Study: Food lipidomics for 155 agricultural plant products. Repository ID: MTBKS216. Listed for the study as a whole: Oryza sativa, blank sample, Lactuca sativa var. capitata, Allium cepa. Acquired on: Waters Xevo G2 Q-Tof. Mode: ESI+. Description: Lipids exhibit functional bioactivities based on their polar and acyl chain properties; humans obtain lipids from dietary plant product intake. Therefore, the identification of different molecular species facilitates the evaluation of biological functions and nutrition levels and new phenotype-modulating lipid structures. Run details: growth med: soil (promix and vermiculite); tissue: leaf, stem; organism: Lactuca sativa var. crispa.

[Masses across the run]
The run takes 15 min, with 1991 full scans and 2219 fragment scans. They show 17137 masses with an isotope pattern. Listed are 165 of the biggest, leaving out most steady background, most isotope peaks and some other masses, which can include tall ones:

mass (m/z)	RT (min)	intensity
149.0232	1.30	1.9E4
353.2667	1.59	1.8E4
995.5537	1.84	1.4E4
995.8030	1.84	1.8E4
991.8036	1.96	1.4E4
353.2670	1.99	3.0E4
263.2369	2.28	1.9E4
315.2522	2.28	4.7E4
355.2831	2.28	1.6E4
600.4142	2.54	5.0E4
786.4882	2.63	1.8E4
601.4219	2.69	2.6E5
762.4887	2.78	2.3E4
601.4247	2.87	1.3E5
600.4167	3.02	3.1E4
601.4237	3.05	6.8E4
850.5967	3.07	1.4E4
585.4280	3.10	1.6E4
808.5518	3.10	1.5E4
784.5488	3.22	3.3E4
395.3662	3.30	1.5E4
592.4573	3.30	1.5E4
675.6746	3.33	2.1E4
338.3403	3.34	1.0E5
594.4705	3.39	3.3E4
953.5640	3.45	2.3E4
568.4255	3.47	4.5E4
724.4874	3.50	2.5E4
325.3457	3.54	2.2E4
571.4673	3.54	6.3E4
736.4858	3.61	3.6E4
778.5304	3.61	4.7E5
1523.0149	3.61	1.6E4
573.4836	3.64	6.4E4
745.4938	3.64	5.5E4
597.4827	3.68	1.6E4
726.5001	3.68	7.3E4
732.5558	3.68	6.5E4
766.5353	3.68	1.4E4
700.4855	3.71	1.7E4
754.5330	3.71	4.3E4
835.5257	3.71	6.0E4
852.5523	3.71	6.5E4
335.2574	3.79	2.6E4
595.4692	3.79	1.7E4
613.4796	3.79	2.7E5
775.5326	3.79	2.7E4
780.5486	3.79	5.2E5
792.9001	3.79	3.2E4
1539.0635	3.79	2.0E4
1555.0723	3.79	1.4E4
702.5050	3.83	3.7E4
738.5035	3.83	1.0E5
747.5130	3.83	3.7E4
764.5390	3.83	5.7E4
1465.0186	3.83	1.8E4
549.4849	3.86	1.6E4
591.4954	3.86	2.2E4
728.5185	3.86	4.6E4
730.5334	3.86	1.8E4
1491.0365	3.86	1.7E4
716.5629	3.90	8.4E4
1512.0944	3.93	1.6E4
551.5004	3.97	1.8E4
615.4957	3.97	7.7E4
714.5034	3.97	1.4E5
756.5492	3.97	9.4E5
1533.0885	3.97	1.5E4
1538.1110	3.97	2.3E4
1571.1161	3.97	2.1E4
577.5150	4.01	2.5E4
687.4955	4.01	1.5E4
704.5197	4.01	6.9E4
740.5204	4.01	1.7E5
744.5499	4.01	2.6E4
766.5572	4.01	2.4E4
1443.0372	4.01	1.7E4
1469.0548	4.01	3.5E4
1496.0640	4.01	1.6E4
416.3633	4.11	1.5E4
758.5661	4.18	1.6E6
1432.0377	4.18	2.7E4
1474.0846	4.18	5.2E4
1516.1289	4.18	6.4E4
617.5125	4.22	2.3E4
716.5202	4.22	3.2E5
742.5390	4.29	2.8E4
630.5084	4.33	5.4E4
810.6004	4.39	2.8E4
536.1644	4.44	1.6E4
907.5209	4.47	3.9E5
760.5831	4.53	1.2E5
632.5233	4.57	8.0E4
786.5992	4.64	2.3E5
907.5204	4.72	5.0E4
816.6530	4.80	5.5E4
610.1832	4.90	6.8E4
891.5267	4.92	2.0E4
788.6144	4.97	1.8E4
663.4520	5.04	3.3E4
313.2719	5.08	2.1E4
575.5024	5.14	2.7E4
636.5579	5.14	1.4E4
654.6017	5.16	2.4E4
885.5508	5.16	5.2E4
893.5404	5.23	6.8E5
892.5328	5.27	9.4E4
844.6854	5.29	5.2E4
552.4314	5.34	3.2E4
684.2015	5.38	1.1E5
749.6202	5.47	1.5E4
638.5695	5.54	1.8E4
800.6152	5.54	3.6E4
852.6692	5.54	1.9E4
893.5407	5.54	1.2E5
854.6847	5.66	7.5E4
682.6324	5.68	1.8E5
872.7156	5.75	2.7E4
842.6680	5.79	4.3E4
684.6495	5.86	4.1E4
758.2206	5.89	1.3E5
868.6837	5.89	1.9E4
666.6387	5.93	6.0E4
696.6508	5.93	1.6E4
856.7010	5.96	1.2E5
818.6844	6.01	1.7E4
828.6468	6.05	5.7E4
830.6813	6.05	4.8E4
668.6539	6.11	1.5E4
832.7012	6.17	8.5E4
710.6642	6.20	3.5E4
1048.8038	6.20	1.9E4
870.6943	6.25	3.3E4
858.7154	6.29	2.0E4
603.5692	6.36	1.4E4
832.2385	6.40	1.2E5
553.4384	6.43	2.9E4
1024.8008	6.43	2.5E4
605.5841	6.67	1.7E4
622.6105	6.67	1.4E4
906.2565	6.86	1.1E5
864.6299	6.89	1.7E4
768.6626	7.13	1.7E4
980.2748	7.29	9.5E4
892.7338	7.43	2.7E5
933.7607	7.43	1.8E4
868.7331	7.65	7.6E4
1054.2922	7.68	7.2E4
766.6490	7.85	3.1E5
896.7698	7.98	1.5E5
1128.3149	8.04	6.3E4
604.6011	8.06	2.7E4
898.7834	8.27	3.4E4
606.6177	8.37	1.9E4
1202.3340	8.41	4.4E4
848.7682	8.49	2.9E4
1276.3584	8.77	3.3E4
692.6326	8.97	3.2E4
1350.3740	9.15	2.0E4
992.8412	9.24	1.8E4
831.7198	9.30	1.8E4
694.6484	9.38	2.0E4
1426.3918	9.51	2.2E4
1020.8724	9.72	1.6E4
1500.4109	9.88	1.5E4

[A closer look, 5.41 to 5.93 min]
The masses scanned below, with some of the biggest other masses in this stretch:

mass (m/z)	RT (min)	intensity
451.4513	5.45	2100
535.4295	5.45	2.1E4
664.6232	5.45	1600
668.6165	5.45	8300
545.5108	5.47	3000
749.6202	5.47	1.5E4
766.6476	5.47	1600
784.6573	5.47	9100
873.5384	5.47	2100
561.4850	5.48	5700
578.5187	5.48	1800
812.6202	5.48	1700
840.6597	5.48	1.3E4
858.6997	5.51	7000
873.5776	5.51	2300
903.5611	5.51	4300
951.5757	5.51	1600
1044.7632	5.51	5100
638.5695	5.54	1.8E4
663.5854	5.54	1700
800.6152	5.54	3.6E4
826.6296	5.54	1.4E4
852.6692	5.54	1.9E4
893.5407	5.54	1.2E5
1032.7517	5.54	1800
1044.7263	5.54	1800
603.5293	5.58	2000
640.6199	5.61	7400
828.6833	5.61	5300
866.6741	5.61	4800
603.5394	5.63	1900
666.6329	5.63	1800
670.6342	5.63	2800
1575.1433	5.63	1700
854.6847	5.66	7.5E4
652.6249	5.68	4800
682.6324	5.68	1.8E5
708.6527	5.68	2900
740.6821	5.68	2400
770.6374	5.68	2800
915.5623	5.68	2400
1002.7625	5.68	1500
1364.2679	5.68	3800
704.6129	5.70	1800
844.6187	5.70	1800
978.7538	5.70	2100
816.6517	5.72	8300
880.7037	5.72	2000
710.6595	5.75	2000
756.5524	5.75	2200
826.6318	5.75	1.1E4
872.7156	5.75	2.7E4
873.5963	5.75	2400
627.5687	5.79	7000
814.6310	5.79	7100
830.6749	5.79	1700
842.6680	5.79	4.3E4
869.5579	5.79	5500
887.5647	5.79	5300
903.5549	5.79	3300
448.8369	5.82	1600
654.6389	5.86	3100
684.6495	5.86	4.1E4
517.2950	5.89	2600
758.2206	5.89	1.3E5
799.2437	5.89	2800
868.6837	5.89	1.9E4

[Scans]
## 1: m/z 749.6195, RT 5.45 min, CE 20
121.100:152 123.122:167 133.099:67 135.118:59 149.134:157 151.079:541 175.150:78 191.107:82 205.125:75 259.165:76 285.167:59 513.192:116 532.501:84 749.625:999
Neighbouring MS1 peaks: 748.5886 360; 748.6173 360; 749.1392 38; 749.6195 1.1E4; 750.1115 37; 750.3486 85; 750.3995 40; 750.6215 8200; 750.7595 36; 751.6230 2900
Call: Tentative composition C53H81O2+. A better scan would help confirm this. Much of the strong signal is not assigned to this ion.

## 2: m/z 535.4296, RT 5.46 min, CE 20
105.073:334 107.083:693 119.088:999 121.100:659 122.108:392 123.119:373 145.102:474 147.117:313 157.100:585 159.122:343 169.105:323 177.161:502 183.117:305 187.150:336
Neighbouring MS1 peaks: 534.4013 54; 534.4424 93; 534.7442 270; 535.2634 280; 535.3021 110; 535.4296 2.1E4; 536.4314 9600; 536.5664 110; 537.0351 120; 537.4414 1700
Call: Assigned product ions: 157.100 C12H13+, 121.100 C9H13+. Tentative composition C40H55+. Much of the strong signal is not assigned to this ion.

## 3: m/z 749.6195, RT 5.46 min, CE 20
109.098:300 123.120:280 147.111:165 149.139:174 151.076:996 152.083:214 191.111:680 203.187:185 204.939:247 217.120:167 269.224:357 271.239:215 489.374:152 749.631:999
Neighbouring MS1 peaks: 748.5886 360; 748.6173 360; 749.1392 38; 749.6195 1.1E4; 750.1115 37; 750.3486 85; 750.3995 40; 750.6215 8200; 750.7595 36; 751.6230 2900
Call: Tentative composition C53H81O2+. A better scan would help confirm this. Much of the strong signal is not assigned to this ion.

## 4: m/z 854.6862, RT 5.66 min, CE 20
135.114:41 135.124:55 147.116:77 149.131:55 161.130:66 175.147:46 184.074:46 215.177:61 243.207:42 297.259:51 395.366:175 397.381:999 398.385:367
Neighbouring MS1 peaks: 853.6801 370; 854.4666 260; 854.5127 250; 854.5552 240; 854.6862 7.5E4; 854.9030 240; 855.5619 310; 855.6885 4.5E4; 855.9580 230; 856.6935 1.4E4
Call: Fragments: 397.381 C29H49+, 395.366 C29H47+. Ion C53H92NO7+, likely [M+NH4]+ of C53H88O7; structure open.
Chance of each structure for C53H88O7 [M+NH4]+: CCCCCC=CCC=CCC=CCCCCC(=O)OCC1OC(OC2CCC3(C)C(=CCC4C3CCC3(C)C(C(C)CCC(CC)C(C)C)CCC43)C2)C(O)C(O)C1O (in silico), p=0.15; something else, p=0.85

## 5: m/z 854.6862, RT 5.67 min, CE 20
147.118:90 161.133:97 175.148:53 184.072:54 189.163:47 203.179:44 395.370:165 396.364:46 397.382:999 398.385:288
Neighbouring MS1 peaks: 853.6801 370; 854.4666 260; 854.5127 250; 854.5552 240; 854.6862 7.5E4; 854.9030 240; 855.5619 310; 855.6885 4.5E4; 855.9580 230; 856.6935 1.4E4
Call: Fragments: 397.382 C29H49+, 395.370 C29H47+. Ion C53H92NO7+, likely [M+NH4]+ of C53H88O7; structure open.
Chance of each structure for C53H88O7 [M+NH4]+: CCCCCC=CCC=CCC=CCCCCC(=O)OCC1OC(OC2CCC3(C)C(=CCC4C3CCC3(C)C(C(C)CCC(CC)C(C)C)CCC43)C2)C(O)C(O)C1O (in silico), p=0.15; something else, p=0.85

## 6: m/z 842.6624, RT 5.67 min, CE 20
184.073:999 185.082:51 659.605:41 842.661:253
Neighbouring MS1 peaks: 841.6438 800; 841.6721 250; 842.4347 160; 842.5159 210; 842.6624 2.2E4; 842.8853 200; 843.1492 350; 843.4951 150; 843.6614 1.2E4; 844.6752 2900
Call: Peaks explained: 185.082 C9H13O4+, 184.073 C5H15NO4P+. Fragments are those of a phosphatidylcholine. Mass fits PC 40:2, C48H92NO8P, as [M+H]+. Only the total of carbons and double bonds is known.

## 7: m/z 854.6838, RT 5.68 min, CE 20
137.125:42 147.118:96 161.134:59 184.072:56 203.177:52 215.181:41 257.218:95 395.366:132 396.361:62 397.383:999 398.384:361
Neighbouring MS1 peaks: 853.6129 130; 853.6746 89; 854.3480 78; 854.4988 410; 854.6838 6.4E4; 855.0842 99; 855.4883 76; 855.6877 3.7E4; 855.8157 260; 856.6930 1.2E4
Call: Assigned product ions: 397.383 C29H49+, 396.361 C28H46N+, 395.366 C29H47+, 161.134 C12H17+, 147.118 C11H15+. Ion C53H92NO7+, likely [M+NH4]+ of C53H88O7; structure open.
Chance of each structure for C53H88O7 [M+NH4]+: CCCCCC=CCC=CCC=CCCCCC(=O)OCC1OC(OC2CCC3(C)C(=CCC4C3CCC3(C)C(C(C)CCC(CC)C(C)C)CCC43)C2)C(O)C(O)C1O (in silico), p=0.15; something else, p=0.85

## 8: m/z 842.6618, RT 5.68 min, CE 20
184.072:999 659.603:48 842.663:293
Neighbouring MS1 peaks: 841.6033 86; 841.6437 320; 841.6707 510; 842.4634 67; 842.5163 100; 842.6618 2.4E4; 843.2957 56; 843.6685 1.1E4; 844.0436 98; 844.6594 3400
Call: Assigned ions: 659.603 C43H79O4+, 184.072 C5H15NO4P+. [M+H]+ of PC 40:2, C48H92NO8P (rule-based lipid annotation).

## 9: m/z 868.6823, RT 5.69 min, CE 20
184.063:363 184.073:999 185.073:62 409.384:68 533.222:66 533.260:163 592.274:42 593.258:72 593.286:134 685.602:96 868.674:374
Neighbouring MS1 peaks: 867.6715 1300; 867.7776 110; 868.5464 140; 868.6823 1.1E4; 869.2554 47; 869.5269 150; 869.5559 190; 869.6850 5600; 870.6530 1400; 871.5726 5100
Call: Fragment formulas: 409.384 C30H49+, 184.073 C5H15NO4P+. Lipid: PC 42:3 (C50H94NO8P, [M+H]+).

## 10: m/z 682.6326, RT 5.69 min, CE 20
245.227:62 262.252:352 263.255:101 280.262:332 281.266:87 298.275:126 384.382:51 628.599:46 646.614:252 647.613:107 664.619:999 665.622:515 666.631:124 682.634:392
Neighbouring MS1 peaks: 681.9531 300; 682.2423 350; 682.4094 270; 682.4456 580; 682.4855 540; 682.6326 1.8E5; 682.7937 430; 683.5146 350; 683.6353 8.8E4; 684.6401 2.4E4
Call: Fragment formulas: 664.619 C42H82NO4+, 646.614 C42H80NO3+, 280.262 C18H34NO+, 262.252 C18H32N+. Ion C42H84NO5+, likely [M+H]+ of C42H83NO5; structure open.

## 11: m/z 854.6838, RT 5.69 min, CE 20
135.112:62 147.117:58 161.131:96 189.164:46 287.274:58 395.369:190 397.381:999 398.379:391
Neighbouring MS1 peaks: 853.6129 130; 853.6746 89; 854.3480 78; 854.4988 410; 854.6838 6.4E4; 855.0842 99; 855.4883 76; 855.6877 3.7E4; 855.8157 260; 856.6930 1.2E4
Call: Assigned product ions: 398.379 C28H48N+, 397.381 C29H49+, 395.369 C29H47+, 161.131 C12H17+. The ion is C53H92NO7+. Class: Steroids and steroid derivatives.

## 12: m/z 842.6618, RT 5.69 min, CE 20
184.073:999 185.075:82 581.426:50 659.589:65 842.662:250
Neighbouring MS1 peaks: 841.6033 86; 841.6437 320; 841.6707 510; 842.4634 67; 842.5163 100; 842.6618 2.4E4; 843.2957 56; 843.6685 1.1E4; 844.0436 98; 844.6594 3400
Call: phosphatidylcholine; PC 40:2; C48H92NO8P; [M+H]+. Only the total of carbons and double bonds is known.

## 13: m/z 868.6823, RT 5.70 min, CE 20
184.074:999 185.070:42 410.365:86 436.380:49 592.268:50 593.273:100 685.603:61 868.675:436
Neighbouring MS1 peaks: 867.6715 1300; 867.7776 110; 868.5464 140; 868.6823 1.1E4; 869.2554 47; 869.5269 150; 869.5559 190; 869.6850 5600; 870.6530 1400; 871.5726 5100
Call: Peaks explained: 436.380 C27H50NO3+, 410.365 C25H48NO3+, 184.074 C5H15NO4P+. phosphatidylcholine; PC 42:3; C50H94NO8P; [M+H]+. Sum composition; the individual chains are not resolved.

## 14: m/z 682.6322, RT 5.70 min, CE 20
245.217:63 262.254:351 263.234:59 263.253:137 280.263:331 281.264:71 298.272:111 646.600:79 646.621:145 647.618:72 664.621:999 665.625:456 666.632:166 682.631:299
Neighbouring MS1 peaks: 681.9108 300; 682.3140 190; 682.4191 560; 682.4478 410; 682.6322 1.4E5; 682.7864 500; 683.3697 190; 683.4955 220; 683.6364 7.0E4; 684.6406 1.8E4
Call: Assigned ions: 664.621 C42H82NO4+, 262.254 C18H32N+. Ion C42H84NO5+, likely [M+H]+ of C42H83NO5; structure open.

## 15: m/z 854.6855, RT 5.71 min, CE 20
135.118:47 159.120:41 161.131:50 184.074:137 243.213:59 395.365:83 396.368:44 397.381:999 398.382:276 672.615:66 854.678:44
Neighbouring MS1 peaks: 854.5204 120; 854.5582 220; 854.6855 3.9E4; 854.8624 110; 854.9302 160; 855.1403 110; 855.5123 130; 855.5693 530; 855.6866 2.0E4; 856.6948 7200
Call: Fragments: 672.615 C40H82NO6+, 397.381 C29H49+, 395.365 C29H47+, 243.213 C18H27+. The ion is C53H92NO7+.

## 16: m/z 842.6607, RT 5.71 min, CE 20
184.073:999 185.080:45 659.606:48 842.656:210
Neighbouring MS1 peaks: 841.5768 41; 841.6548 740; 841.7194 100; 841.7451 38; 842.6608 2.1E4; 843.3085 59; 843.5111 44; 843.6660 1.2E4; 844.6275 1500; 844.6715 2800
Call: Fragment formulas: 185.080 C9H13O4+, 184.073 C5H15NO4P+. Level 3: PC 40:2 | C48H92NO8P | [M+H]+.

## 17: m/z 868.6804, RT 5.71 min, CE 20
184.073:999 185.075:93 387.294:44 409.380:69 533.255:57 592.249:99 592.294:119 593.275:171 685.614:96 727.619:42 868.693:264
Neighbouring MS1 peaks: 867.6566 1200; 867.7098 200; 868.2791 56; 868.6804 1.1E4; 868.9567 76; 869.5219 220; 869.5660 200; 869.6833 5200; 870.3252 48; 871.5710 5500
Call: Peaks explained: 685.614 C45H81O4+, 184.073 C5H15NO4P+. Lipid: PC 42:3 (C50H94NO8P, [M+H]+).

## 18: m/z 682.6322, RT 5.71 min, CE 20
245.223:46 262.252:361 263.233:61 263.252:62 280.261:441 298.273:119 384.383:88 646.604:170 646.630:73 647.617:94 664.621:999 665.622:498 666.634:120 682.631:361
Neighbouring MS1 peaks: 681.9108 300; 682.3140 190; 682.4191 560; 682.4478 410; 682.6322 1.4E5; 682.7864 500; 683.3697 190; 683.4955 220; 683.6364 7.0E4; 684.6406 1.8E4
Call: Ion C42H84NO5+, likely [M+H]+ of C42H83NO5; structure open.

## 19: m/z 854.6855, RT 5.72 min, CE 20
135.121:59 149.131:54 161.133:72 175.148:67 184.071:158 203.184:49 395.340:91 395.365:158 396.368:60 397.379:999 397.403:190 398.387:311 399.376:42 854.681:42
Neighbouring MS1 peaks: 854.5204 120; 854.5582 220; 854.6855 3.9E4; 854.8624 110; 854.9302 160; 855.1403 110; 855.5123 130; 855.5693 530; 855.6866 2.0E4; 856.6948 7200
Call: Fragment formulas: 397.403 C26H53O2+, 397.379 C29H49+, 395.365 C29H47+. Ion C53H92NO7+, likely [M+NH4]+ of C53H88O7; structure open.
Chance of each structure for C53H88O7 [M+NH4]+: CCCCCC=CCC=CCC=CCCCCC(=O)OCC1OC(OC2CCC3(C)C(=CCC4C3CCC3(C)C(C(C)CCC(CC)C(C)C)CCC43)C2)C(O)C(O)C1O (in silico), p=0.15; something else, p=0.85

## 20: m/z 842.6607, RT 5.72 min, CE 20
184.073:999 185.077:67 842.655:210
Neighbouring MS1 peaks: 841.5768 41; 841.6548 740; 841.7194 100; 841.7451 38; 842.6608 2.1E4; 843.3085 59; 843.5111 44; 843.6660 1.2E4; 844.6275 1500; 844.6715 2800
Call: [M+H]+ of PC 40:2, C48H92NO8P (rule-based lipid annotation).

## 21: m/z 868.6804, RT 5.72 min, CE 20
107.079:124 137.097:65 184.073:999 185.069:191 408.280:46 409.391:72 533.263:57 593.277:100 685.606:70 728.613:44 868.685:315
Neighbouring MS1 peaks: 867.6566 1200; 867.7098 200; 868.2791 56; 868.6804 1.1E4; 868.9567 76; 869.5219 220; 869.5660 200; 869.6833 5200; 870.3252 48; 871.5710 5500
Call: Fragment formulas: 184.073 C5H15NO4P+, 137.097 C9H13O+. [M+H]+ of PC 42:3, C50H94NO8P (rule-based lipid annotation).

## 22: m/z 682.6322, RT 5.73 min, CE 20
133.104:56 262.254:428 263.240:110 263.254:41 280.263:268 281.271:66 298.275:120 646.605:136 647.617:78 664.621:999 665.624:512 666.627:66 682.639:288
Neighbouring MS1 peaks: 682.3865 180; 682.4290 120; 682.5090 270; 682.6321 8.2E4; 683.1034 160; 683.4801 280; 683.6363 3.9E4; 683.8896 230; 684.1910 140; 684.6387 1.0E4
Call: Ion C42H84NO5+, likely [M+H]+ of C42H83NO5; structure open.

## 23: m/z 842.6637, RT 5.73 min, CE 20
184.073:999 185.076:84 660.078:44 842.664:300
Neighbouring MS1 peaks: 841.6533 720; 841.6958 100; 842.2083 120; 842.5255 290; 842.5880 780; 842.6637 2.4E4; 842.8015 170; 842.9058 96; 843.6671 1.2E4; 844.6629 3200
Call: Fragments are those of a phosphatidylcholine. Mass fits PC 40:2, C48H92NO8P, as [M+H]+. Sum composition; the individual chains are not resolved.

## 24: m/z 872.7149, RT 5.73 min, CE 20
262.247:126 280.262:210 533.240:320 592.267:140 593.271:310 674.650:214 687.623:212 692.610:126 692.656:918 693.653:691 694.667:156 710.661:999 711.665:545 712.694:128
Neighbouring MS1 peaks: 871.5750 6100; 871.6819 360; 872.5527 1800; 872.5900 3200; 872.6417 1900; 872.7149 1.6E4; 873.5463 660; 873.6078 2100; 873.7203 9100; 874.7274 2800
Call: Assigned ions: 711.665 C48H87O3+, 710.661 C44H88NO5+, 693.653 C48H85O2+, 692.656 C44H86NO4+, 674.650 C44H84NO3+, 280.262 C18H34NO+. Ion C50H98NO10+, likely [M+H]+ of C50H97NO10; structure open. Class: Sphingolipids.

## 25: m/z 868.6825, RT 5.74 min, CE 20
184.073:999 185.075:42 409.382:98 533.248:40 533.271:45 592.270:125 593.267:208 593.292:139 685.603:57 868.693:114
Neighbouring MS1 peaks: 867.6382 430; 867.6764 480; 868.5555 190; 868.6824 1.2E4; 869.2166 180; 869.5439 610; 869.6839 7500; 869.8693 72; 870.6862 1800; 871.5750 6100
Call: Assigned product ions: 409.382 C30H49+, 184.073 C5H15NO4P+. phosphatidylcholine; PC 42:3; C50H94NO8P; [M+H]+. Only the total of carbons and double bonds is known.

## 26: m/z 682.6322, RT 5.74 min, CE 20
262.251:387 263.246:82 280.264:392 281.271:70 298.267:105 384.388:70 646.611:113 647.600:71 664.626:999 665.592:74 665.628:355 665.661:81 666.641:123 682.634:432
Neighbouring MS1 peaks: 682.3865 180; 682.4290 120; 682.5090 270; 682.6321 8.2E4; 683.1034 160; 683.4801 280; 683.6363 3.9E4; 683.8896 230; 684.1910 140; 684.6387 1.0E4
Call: Fragments: 664.626 C42H82NO4+, 280.264 C18H34NO+, 262.251 C18H32N+. Ion C42H84NO5+, likely [M+H]+ of C42H83NO5; structure open. Class: Sphingolipids.

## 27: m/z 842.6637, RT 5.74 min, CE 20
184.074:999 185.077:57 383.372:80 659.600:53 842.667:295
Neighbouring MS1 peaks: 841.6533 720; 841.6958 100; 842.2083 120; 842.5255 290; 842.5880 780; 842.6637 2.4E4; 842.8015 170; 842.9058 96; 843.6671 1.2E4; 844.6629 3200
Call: Fragments: 659.600 C43H79O4+, 184.074 C5H15NO4P+. Fragments are those of a phosphatidylcholine. Mass fits PC 40:2, C48H92NO8P, as [M+H]+.

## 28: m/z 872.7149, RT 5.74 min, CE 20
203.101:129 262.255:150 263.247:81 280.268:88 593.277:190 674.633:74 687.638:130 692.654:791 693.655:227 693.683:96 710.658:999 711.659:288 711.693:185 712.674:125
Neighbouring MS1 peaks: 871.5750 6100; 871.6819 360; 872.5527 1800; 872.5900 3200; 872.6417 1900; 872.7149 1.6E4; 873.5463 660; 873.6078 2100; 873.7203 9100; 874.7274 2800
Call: Assigned ions: 692.654 C44H86NO4+, 674.633 C40H84NO6+, 262.255 C18H32N+. Ion C50H98NO10+, likely [M+H]+ of C50H97NO10; structure open.

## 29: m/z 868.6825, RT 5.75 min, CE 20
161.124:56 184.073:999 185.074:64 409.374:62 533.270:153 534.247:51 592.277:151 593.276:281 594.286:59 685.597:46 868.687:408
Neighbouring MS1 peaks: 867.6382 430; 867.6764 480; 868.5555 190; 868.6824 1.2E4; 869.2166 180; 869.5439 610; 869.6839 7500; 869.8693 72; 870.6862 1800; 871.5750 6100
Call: [M+H]+ of PC 42:3, C50H94NO8P (rule-based lipid annotation).

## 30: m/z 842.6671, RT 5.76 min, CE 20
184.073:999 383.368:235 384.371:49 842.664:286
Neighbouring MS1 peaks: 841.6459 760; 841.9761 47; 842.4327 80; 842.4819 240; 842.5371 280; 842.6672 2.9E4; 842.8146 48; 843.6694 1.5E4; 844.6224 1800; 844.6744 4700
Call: Assigned ions: 383.368 C28H47+, 184.073 C5H15NO4P+. Ion C48H93NO8P+, likely [M+H]+ of C48H92NO8P; structure open.

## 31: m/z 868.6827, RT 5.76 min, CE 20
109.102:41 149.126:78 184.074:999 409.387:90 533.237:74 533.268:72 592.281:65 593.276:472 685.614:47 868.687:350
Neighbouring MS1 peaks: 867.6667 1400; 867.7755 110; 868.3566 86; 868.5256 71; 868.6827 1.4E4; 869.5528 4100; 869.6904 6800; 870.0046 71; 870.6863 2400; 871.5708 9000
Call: Fragments: 685.614 C45H81O4+, 184.074 C5H15NO4P+. [M+H]+ of PC 42:3, C50H94NO8P (rule-based lipid annotation).

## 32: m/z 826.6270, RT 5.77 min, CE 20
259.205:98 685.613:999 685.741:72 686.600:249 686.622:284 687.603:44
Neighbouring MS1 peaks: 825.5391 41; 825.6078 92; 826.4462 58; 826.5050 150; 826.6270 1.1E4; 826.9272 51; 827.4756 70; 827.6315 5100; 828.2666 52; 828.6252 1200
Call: Peaks explained: 686.622 C41H85NO4P+, 685.613 C45H81O4+, 259.205 C18H27O+. Fragments are those of a phosphatidylethanolamine. Mass fits PE 42:3, C47H88NO8P, as [M+H]+.

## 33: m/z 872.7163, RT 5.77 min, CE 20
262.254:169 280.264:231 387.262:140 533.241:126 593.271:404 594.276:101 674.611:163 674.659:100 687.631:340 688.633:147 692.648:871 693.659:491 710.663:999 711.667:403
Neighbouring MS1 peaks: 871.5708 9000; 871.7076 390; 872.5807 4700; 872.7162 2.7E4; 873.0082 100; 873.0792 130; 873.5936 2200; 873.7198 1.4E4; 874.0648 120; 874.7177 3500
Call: Assigned ions: 710.663 C44H88NO5+, 693.659 C48H85O2+. Ion C50H98NO10+, likely [M+H]+ of C50H97NO10; structure open. Class: Sphingolipids.

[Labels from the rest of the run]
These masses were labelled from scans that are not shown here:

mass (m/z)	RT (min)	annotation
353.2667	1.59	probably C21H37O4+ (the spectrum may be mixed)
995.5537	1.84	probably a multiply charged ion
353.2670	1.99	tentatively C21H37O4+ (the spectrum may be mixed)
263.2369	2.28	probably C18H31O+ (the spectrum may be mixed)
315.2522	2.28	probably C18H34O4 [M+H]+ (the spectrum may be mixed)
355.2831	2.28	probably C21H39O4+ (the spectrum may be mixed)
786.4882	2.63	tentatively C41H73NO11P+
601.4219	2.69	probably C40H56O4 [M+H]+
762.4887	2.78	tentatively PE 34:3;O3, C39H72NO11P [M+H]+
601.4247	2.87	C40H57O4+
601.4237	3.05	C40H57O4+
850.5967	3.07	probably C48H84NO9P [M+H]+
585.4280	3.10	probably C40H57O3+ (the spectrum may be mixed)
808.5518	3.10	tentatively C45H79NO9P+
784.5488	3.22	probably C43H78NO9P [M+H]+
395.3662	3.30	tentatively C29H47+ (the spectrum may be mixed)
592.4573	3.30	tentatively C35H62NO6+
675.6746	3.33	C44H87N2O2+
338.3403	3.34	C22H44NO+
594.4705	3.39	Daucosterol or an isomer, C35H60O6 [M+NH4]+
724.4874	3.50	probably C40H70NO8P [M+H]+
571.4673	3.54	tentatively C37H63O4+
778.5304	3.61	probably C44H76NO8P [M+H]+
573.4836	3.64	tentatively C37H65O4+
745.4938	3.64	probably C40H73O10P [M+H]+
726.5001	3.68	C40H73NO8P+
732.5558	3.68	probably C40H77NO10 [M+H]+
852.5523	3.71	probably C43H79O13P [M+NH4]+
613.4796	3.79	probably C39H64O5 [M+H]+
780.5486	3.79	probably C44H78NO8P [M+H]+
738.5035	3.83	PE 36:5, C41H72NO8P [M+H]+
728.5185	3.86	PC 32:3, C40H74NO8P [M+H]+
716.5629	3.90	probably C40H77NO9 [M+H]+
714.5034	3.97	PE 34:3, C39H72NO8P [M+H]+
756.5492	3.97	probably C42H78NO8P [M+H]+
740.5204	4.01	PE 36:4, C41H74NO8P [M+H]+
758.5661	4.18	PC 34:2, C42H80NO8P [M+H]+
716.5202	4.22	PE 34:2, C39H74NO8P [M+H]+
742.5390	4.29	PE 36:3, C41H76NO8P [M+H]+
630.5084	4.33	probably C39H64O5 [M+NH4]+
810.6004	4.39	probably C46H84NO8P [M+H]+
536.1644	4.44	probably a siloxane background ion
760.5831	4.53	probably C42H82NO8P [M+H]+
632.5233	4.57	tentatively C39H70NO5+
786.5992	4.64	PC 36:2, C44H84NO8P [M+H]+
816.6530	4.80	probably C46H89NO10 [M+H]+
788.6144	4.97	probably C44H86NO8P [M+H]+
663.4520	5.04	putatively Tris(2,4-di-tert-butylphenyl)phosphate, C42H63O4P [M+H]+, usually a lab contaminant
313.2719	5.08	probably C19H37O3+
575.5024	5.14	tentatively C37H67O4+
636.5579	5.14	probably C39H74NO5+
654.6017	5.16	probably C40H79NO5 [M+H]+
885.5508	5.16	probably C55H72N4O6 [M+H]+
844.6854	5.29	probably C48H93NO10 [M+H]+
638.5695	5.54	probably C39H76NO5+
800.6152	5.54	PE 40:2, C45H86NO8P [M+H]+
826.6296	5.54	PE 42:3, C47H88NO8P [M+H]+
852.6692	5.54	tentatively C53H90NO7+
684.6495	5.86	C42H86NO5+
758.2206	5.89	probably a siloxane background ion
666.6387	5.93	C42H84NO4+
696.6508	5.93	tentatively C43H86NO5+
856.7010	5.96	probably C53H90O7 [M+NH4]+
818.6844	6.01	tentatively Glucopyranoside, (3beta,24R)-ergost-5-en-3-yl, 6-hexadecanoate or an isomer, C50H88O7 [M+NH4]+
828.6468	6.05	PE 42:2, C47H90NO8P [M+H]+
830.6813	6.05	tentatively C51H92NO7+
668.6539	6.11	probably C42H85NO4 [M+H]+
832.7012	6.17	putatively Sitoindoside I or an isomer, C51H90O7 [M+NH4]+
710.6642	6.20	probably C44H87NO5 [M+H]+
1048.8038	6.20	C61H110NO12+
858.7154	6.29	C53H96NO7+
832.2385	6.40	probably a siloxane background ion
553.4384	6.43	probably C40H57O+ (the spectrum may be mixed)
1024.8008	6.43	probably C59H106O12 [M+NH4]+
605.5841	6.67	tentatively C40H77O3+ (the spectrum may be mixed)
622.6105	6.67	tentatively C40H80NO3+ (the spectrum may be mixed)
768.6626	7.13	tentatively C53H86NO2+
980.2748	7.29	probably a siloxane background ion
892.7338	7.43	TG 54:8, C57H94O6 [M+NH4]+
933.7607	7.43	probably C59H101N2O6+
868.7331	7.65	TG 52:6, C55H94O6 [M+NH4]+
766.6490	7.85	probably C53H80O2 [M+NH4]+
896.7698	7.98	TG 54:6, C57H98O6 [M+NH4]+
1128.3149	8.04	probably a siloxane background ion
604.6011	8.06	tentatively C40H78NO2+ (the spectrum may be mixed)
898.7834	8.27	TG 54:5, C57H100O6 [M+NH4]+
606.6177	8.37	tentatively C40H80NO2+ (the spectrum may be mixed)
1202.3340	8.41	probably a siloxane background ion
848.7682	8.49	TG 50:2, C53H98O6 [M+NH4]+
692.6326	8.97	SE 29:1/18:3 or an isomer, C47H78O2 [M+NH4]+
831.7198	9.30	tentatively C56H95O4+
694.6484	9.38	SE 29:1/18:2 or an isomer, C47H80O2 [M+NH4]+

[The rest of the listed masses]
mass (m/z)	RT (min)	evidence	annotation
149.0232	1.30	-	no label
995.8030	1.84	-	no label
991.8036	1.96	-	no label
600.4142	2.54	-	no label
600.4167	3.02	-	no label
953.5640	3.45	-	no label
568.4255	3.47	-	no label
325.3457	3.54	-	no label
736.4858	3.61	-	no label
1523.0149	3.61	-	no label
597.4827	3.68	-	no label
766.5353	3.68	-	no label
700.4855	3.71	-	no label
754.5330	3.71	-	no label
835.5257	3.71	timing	probably [M+H]+ of the molecule that gives 852.5523 (C43H79O13P)
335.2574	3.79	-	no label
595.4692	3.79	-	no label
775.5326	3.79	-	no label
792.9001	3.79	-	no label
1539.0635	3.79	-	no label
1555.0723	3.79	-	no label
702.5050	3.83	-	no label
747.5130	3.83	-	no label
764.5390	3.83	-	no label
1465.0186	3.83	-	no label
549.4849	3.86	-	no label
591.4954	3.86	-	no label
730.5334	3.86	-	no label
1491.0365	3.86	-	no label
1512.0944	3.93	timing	probably [2M+H]+ of the molecule that gives 756.5492 (C42H78NO8P)
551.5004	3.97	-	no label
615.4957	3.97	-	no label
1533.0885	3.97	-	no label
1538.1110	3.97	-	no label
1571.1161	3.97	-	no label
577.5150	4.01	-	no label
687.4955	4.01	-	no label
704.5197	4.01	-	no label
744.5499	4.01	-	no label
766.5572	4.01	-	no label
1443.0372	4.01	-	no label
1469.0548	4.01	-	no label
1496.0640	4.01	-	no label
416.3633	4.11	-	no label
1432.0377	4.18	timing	probably [2M+H]+ of the molecule that gives 716.5202 (PE 34:2)
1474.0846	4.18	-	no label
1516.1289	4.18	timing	probably [2M+H]+ of the molecule that gives 758.5661 (PC 34:2)
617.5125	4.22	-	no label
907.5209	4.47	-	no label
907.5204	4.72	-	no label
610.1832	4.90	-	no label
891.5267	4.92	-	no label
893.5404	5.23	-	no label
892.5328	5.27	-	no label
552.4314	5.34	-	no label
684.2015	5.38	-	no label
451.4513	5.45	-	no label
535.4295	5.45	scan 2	tentatively C40H55+ (the spectrum may be mixed)
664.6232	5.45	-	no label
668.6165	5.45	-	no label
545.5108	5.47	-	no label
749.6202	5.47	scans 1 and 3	tentatively C53H81O2+ (the spectrum may be mixed)
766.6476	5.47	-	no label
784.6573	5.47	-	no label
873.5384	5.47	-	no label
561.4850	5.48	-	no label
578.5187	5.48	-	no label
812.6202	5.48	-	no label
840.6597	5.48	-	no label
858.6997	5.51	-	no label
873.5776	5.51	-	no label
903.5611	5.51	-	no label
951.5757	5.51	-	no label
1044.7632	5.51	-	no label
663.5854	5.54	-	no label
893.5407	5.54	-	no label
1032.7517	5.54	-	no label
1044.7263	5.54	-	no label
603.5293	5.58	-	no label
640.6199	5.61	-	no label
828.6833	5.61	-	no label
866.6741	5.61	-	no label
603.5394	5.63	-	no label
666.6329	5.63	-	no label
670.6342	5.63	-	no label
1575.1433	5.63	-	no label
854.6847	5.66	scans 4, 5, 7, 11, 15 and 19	probably C53H88O7 [M+NH4]+
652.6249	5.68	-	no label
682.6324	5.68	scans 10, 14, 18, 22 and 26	probably C42H83NO5 [M+H]+
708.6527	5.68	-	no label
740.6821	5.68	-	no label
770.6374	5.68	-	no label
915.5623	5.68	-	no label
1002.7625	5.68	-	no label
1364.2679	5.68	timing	probably [2M+H]+ of the molecule that gives 682.6324 (C42H83NO5)
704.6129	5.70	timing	probably [M+Na]+ of the molecule that gives 682.6324 (C42H83NO5)
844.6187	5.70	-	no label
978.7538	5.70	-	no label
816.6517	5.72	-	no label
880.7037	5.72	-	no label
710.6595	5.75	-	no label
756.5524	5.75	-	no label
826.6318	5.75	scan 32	PE 42:3, C47H88NO8P [M+H]+
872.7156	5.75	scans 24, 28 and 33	probably C50H97NO10 [M+H]+
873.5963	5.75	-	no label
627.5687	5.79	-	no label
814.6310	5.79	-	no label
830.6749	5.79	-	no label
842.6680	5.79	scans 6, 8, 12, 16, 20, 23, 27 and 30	PC 40:2, C48H92NO8P [M+H]+
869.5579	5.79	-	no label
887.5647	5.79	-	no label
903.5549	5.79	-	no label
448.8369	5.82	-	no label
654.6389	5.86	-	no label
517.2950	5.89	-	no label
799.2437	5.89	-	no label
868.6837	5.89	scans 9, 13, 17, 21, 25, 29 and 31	PC 42:3, C50H94NO8P [M+H]+
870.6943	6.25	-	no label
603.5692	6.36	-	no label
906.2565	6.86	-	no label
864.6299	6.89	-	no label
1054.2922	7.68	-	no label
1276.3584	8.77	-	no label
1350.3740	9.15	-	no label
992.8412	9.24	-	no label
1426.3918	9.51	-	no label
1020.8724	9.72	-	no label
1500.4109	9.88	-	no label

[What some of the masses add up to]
- At 3.71 min, 2 masses probably come from one molecule, C43H79O13P: 852.5523 [M+NH4]+ and 835.5257 [M+H]+.
- At 3.97 min, 2 masses probably come from one molecule, C42H78NO8P: 756.5492 [M+H]+ and 1512.0944 [2M+H]+.
- At 4.18 min, 2 masses probably come from one molecule, PC 34:2 (C42H80NO8P): 758.5661 [M+H]+ and 1516.1289 [2M+H]+.
- At 4.22 min, 2 masses probably come from one molecule, PE 34:2 (C39H74NO8P): 716.5202 [M+H]+ and 1432.0377 [2M+H]+.
- At 5.68 min, 3 masses probably come from one molecule, C42H83NO5: 682.6324 [M+H]+, 704.6129 [M+Na]+ and 1364.2679 [2M+H]+.